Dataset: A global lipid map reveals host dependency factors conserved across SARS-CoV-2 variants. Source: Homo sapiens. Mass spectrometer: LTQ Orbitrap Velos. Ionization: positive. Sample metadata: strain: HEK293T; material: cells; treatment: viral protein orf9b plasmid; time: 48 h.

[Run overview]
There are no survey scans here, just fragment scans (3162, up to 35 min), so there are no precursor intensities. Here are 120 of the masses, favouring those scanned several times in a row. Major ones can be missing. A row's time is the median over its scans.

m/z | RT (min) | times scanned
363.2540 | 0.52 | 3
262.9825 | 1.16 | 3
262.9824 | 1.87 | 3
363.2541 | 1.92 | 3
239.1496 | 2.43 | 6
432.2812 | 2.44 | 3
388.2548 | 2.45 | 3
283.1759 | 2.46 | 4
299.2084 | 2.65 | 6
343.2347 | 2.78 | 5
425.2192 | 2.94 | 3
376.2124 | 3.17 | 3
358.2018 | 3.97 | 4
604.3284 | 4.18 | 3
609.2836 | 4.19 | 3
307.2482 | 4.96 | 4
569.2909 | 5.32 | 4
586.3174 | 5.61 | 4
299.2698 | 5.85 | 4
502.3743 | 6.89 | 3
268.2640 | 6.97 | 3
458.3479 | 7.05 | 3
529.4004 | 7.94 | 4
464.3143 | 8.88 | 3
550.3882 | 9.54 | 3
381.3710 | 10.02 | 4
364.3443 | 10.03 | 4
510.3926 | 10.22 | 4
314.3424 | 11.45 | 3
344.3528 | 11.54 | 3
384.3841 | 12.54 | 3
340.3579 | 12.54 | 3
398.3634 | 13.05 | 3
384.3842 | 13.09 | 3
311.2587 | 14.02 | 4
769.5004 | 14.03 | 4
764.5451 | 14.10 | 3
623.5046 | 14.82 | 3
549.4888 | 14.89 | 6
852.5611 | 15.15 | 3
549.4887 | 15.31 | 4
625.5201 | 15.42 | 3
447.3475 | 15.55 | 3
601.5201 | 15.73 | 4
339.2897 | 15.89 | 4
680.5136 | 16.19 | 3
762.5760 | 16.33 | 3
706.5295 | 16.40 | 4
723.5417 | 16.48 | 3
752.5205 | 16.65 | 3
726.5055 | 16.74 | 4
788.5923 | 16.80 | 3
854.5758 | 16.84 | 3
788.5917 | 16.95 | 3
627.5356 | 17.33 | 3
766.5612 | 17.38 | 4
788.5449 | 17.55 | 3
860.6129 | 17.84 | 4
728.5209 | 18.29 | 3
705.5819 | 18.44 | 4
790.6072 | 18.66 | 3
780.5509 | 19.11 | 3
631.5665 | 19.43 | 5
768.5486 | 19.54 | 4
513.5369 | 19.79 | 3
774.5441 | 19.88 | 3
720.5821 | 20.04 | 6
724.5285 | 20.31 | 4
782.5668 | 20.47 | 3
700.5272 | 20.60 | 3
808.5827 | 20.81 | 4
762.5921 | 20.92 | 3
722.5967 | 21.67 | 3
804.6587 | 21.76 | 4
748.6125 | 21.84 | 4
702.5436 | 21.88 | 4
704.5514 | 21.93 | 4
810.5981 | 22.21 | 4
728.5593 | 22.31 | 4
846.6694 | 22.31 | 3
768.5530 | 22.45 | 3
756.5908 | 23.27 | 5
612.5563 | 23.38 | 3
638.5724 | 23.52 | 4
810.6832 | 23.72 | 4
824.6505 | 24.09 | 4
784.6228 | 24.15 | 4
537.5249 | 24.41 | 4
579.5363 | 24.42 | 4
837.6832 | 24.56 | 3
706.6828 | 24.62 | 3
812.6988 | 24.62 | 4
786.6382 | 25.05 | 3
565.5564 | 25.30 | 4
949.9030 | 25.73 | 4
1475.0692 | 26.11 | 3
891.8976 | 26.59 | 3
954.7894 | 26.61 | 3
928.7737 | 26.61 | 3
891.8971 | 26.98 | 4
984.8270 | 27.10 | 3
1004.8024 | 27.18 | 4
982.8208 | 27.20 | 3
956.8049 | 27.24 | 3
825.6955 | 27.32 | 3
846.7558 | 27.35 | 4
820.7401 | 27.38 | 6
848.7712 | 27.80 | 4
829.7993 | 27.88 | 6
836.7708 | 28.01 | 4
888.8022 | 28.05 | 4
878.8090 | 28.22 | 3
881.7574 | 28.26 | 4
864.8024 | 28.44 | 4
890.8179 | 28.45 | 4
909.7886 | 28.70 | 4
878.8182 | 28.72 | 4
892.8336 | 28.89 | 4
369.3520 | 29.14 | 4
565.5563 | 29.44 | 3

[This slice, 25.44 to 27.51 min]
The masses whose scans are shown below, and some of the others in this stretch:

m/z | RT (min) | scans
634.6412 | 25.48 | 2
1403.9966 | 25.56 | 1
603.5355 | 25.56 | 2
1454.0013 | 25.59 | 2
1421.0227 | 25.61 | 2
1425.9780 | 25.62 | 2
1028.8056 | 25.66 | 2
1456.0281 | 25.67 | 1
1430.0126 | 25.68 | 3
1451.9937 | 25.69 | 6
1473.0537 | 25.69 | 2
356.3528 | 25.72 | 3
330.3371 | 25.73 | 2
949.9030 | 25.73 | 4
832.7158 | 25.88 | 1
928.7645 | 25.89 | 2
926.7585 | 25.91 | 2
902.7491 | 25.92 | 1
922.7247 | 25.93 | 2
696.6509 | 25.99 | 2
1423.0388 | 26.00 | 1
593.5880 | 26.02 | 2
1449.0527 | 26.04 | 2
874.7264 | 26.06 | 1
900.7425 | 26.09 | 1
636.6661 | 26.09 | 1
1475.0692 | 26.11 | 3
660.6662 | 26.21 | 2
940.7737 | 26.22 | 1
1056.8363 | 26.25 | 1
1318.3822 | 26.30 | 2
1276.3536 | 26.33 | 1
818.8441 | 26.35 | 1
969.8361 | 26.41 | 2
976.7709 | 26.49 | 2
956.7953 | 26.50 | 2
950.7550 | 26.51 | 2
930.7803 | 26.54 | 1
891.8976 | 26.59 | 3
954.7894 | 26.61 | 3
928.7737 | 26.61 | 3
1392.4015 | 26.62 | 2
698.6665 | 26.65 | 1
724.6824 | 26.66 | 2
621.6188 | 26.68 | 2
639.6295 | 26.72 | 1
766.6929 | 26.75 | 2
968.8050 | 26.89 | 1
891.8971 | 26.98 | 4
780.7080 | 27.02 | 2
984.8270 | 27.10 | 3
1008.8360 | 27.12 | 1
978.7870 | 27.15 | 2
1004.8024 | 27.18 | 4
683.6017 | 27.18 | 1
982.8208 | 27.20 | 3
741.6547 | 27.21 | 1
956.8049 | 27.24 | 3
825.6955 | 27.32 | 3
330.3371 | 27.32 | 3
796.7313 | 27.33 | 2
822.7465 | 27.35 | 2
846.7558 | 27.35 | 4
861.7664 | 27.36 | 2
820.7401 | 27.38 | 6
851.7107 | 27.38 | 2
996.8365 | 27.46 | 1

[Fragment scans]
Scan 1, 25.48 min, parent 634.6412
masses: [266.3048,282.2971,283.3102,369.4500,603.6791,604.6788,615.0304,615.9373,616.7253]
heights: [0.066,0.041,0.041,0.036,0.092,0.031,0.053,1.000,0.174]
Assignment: Reads as inorganic or metal-containing ion. A better scan would help confirm this. Estimated probability 0.78.

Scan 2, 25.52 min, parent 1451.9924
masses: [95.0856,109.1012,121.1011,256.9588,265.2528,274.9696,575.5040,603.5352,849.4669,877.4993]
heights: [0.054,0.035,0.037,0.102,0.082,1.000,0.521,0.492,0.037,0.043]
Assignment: Ion C79H146NaO17P2+, likely [M+Na]+ of C79H146O17P2; structure open. Estimated probability 0.79. Likely class: Glycerophospholipids.

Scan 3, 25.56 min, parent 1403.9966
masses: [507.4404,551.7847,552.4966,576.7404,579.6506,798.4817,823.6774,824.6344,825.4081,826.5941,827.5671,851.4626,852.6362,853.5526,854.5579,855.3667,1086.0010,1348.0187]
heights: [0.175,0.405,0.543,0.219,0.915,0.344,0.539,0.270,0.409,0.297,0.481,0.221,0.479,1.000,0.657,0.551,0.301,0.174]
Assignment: Ion formula probably C77H145O17P2+. This ion alone may not settle the call. Some main peaks are unassigned, so the spectrum may be mixed.

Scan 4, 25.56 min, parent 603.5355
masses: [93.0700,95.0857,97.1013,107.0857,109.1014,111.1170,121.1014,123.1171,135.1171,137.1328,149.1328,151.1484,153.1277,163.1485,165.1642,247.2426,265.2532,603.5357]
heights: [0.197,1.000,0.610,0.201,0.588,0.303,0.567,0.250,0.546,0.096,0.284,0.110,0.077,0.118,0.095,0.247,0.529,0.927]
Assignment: Ion formula C39H71O4+; adduct and structure open. Estimated probability 1.00.

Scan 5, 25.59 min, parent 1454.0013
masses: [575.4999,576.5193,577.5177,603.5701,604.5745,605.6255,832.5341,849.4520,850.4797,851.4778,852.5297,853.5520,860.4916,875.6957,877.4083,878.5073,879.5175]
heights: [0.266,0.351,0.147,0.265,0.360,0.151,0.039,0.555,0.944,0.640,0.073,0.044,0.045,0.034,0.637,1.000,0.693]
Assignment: Ion formula probably C79H146NaO17P2+. What was isolated is the M+2 isotope of that ion.

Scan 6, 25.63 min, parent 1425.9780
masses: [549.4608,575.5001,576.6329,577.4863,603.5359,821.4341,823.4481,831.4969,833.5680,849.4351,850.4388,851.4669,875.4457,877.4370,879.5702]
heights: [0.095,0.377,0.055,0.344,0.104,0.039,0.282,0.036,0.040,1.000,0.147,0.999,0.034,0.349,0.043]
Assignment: Ion formula probably C77H144NaO17P2+. A better scan would help confirm this. Some main peaks are unassigned, so the spectrum may be mixed.

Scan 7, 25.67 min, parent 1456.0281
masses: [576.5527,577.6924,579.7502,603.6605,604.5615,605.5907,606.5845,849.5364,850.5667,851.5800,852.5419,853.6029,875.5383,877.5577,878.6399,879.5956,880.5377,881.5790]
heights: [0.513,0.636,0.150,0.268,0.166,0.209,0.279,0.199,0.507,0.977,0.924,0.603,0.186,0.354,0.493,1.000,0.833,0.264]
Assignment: Ion formula probably C81H149O17P2+. This ion alone may not settle the call. Some main peaks are unassigned, so the spectrum may be mixed.

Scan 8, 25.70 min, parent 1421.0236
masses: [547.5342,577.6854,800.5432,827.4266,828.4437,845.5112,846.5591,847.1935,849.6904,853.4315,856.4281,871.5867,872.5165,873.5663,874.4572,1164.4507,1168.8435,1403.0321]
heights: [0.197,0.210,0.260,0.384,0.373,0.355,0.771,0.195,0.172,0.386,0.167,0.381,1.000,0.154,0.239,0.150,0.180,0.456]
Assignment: Ion formula probably C77H148NO17P2+. Some main peaks are unassigned, so the spectrum may be mixed.

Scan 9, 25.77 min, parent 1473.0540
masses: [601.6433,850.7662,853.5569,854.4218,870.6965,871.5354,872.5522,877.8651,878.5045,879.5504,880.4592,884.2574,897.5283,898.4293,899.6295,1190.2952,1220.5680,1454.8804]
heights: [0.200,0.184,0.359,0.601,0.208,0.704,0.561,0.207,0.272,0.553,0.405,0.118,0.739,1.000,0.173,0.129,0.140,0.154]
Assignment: Ion formula probably C81H152NO17P2+. A better scan would help confirm this. Some main peaks are unassigned, so the spectrum may be mixed.

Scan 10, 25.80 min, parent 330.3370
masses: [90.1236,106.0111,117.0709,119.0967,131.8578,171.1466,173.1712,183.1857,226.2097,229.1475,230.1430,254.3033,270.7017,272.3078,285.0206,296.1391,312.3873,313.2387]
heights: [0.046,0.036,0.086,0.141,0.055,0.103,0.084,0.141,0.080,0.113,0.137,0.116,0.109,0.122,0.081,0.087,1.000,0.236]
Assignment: Ion formula probably C20H44NO2+. Some main peaks are unassigned, so the spectrum may be mixed.

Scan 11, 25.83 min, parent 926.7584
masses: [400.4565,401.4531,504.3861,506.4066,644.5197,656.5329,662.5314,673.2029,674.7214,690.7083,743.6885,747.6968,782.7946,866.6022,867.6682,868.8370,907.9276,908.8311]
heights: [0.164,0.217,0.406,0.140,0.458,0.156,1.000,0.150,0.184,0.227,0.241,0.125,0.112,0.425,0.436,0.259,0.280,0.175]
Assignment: Ion formula probably C54H105NO8P+. This ion alone may not settle the call.

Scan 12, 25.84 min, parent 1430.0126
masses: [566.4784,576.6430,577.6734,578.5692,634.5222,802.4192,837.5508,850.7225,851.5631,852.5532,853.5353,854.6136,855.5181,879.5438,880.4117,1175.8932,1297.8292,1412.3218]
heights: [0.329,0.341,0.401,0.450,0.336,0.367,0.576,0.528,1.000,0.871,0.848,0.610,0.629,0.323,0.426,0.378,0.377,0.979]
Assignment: This mass peaks at the same time as that of scan 2, and the two masses fit one molecule, C79H146O17P2, as [M+Na]+ there and [M+H]+ here. The ion is then C79H147O17P2+.

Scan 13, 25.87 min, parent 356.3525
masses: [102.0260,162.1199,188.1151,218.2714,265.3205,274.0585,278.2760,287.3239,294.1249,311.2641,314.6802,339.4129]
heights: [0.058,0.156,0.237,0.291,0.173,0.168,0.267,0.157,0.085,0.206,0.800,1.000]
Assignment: Ion formula C22H46NO2+; adduct and structure open. Some main peaks are unassigned, so the spectrum may be mixed.

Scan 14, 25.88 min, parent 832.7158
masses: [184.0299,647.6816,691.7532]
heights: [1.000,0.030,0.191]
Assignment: Ion formula probably C48H99NO7P+. A better scan would help confirm this.

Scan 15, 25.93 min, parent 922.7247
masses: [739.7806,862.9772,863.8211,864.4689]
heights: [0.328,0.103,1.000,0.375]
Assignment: Ion formula probably C52H102NNaO8P+. This ion alone may not settle the call. Some main peaks are unassigned, so the spectrum may be mixed.

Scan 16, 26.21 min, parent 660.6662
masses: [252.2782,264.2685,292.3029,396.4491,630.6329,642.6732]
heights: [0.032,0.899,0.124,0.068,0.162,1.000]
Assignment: Cer 18:1;O2/26:0, C44H87NO3, [M+H-H2O]+; ceramide by its class-specific fragments.

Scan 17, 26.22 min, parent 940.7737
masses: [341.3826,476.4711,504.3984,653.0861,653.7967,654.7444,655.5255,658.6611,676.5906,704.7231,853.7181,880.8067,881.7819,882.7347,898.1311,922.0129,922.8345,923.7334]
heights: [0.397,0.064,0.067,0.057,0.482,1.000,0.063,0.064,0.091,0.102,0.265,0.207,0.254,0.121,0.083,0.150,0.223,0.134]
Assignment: Assigned ions: 882.7347 C52H101NO7P+, 676.5906 C42H78NO5+. Ion formula probably C55H107NO8P+.

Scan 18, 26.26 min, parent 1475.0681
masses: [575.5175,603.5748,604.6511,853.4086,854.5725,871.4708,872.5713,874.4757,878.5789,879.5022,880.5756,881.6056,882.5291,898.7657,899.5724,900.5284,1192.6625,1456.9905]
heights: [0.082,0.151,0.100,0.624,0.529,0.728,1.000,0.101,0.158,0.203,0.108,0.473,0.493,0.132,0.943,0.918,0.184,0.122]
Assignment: Ion formula probably C81H154NO17P2+. A better scan would help confirm this. Some main peaks are unassigned, so the spectrum may be mixed.

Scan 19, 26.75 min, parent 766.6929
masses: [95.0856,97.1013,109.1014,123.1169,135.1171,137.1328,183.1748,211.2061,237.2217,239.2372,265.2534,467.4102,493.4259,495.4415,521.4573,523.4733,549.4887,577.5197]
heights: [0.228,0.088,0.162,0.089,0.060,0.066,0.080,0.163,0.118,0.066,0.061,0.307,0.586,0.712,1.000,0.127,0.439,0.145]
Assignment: Peaks explained: 521.4573 C33H61O4+, 495.4415 C31H59O4+. Lipid: TG 44:1 (C47H88O6, [M+NH4]+).

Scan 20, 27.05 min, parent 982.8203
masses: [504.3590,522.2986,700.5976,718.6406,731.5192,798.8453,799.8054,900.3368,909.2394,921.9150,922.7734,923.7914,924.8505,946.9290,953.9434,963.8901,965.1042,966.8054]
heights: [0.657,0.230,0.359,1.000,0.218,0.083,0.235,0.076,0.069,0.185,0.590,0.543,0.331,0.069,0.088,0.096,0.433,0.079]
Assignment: Ion formula C58H113NO8P+; adduct and structure open. This ion alone may not settle the call. Estimated probability 0.94.

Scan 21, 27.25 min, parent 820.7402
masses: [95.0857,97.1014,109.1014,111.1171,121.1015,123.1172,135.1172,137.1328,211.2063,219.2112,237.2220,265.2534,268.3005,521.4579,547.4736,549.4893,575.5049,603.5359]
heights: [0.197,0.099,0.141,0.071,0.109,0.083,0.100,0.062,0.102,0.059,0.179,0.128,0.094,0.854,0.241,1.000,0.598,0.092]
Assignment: Fragment formulas: 549.4893 C35H65O4+, 521.4579 C33H61O4+. [M+NH4]+ of TG 48:2, C51H94O6 (rule-based lipid annotation).

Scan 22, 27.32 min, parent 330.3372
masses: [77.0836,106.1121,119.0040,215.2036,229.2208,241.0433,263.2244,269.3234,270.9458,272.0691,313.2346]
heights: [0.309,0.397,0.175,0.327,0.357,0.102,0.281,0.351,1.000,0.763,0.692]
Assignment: Ion formula probably C20H44NO2+. Some main peaks are unassigned, so the spectrum may be mixed.

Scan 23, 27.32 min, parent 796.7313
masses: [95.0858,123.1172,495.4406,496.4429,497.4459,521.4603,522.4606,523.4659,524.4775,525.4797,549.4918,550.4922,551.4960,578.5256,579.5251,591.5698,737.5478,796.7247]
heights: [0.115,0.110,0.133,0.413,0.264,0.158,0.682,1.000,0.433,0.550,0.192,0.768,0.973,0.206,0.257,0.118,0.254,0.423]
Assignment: Low-mass fragments fit 123.1172 C9H15+, 95.0858 C7H11+.

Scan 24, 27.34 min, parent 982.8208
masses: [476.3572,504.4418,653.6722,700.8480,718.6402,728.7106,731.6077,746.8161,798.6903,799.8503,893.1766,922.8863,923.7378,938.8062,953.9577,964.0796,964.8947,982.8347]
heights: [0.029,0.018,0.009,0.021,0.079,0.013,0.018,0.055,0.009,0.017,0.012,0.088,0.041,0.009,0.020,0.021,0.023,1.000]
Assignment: Ion formula probably C58H113NO8P+. This ion alone may not settle the call.

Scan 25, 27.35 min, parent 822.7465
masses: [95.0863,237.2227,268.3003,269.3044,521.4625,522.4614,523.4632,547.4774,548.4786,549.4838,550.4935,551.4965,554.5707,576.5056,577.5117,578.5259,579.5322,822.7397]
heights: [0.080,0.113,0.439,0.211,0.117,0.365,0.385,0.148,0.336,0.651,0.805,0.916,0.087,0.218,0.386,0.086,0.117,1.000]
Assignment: Ion formula C51H98NO6+; adduct and structure open. What was isolated is the M+2 isotope of that ion.

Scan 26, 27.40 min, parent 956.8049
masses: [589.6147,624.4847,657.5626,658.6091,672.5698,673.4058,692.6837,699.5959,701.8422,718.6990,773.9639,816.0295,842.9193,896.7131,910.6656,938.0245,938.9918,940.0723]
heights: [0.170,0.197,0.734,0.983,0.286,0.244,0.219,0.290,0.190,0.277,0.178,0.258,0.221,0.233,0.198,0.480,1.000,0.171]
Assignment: Ion formula probably C63H106NO5+. This ion alone may not settle the call.

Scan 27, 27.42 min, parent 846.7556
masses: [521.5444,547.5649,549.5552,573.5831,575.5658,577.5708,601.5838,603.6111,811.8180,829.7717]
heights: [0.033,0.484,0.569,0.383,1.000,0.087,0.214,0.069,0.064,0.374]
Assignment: Ion formula probably C53H100NO6+. A better scan would help confirm this.

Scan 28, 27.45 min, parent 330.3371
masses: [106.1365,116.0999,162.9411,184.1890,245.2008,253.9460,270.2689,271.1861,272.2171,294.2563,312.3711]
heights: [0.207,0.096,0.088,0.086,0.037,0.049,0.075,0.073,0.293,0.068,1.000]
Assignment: Ion formula probably C20H44NO2+. Some main peaks are unassigned, so the spectrum may be mixed.

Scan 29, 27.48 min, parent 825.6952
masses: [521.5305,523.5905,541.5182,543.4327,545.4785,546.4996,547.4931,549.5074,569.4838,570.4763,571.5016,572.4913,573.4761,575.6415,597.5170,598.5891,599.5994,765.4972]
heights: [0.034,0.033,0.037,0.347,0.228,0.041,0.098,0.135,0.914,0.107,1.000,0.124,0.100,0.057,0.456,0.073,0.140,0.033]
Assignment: This mass peaks at the same time as that of scan 21, and the two masses fit one molecule, C51H94O6, as [M+NH4]+ there and [M+Na]+ here. The ion is then C51H94NaO6+.

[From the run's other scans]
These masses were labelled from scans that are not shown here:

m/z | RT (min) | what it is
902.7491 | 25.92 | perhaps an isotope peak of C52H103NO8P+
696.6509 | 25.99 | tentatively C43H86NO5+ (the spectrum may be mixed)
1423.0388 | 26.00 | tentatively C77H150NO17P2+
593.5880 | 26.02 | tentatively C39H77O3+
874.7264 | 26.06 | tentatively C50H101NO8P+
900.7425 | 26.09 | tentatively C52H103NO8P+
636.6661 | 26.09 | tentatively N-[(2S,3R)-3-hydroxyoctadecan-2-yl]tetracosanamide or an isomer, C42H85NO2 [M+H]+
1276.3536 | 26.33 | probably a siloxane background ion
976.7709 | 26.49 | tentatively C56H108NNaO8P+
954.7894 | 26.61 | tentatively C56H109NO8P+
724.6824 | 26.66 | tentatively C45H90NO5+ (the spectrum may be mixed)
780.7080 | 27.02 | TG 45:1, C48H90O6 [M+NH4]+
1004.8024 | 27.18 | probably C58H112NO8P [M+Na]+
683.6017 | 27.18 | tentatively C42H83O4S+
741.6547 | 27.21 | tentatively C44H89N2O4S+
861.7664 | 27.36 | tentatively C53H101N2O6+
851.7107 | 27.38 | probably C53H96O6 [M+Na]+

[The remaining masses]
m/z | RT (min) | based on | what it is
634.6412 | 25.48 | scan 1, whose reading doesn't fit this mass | not assigned
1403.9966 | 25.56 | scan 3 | tentatively C77H145O17P2+ (the spectrum may be mixed)
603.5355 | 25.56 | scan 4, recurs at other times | C39H71O4+ (perhaps background, or a peak's tail)
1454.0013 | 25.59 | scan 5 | perhaps an isotope peak of C79H146NaO17P2+
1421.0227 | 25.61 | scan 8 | tentatively C77H148NO17P2+ (the spectrum may be mixed)
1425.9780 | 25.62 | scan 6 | tentatively C77H144NaO17P2+ (the spectrum may be mixed)
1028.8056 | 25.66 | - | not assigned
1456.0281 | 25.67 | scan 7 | tentatively C81H149O17P2+ (the spectrum may be mixed)
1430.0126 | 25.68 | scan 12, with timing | probably [M+H]+ of the molecule that gives 1451.9937 (C79H146O17P2)
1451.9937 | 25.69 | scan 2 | probably C79H146O17P2 [M+Na]+
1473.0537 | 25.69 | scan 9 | tentatively C81H152NO17P2+ (the spectrum may be mixed)
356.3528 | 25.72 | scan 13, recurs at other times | probably C22H46NO2+ (the spectrum may be mixed) (perhaps background, or a peak's tail)
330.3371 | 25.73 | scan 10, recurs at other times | tentatively C20H44NO2+ (the spectrum may be mixed) (perhaps background, or a peak's tail)
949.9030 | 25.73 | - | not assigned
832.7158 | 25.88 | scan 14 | tentatively C48H99NO7P+
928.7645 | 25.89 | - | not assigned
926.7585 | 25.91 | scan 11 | tentatively C54H105NO8P+
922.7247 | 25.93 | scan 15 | tentatively C52H102NNaO8P+ (the spectrum may be mixed)
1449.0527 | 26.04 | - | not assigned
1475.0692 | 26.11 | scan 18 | tentatively C81H154NO17P2+ (the spectrum may be mixed)
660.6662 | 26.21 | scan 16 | Cer 18:1;O2/26:0, C44H87NO3 [M+H-H2O]+
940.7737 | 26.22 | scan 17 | tentatively C55H107NO8P+
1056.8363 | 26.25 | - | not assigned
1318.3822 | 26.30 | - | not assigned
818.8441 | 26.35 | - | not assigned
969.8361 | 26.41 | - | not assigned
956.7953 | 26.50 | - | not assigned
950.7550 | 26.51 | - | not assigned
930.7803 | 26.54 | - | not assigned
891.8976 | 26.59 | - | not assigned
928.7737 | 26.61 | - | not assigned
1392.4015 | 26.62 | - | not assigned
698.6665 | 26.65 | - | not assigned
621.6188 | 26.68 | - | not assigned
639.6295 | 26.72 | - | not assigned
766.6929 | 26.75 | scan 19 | TG 44:1, C47H88O6 [M+NH4]+
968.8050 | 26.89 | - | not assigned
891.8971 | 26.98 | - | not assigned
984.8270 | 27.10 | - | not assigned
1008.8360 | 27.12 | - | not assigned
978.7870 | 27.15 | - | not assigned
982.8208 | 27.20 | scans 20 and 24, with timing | probably [M+H]+ of the molecule that gives 1004.8024 (C58H112NO8P)
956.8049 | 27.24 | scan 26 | tentatively C63H106NO5+
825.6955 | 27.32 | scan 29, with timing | probably [M+Na]+ of the molecule that gives 820.7401 (TG 48:2)
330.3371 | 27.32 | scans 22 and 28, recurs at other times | tentatively C20H44NO2+ (the spectrum may be mixed) (perhaps background, or a peak's tail)
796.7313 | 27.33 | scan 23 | not assigned
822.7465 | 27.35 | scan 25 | perhaps an isotope peak of C51H98NO6+
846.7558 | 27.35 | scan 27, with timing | probably [M+NH4]+ of the molecule that gives 851.7107 (C53H96O6)
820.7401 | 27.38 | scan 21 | TG 48:2, C51H94O6 [M+NH4]+
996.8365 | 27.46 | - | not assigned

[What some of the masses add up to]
- At 25.69 min, 2 masses probably come from one molecule, C79H146O17P2: 1451.9937 [M+Na]+ and 1430.0126 [M+H]+.
- At 27.18 min, 2 masses probably come from one molecule, C58H112NO8P: 1004.8024 [M+Na]+ and 982.8208 [M+H]+.
- At 27.38 min, 2 masses probably come from one molecule, TG 48:2 (C51H94O6): 820.7401 [M+NH4]+ and 825.6955 [M+Na]+.
- At 27.38 min, 2 masses probably come from one molecule, C53H96O6: 851.7107 [M+Na]+ and 846.7558 [M+NH4]+.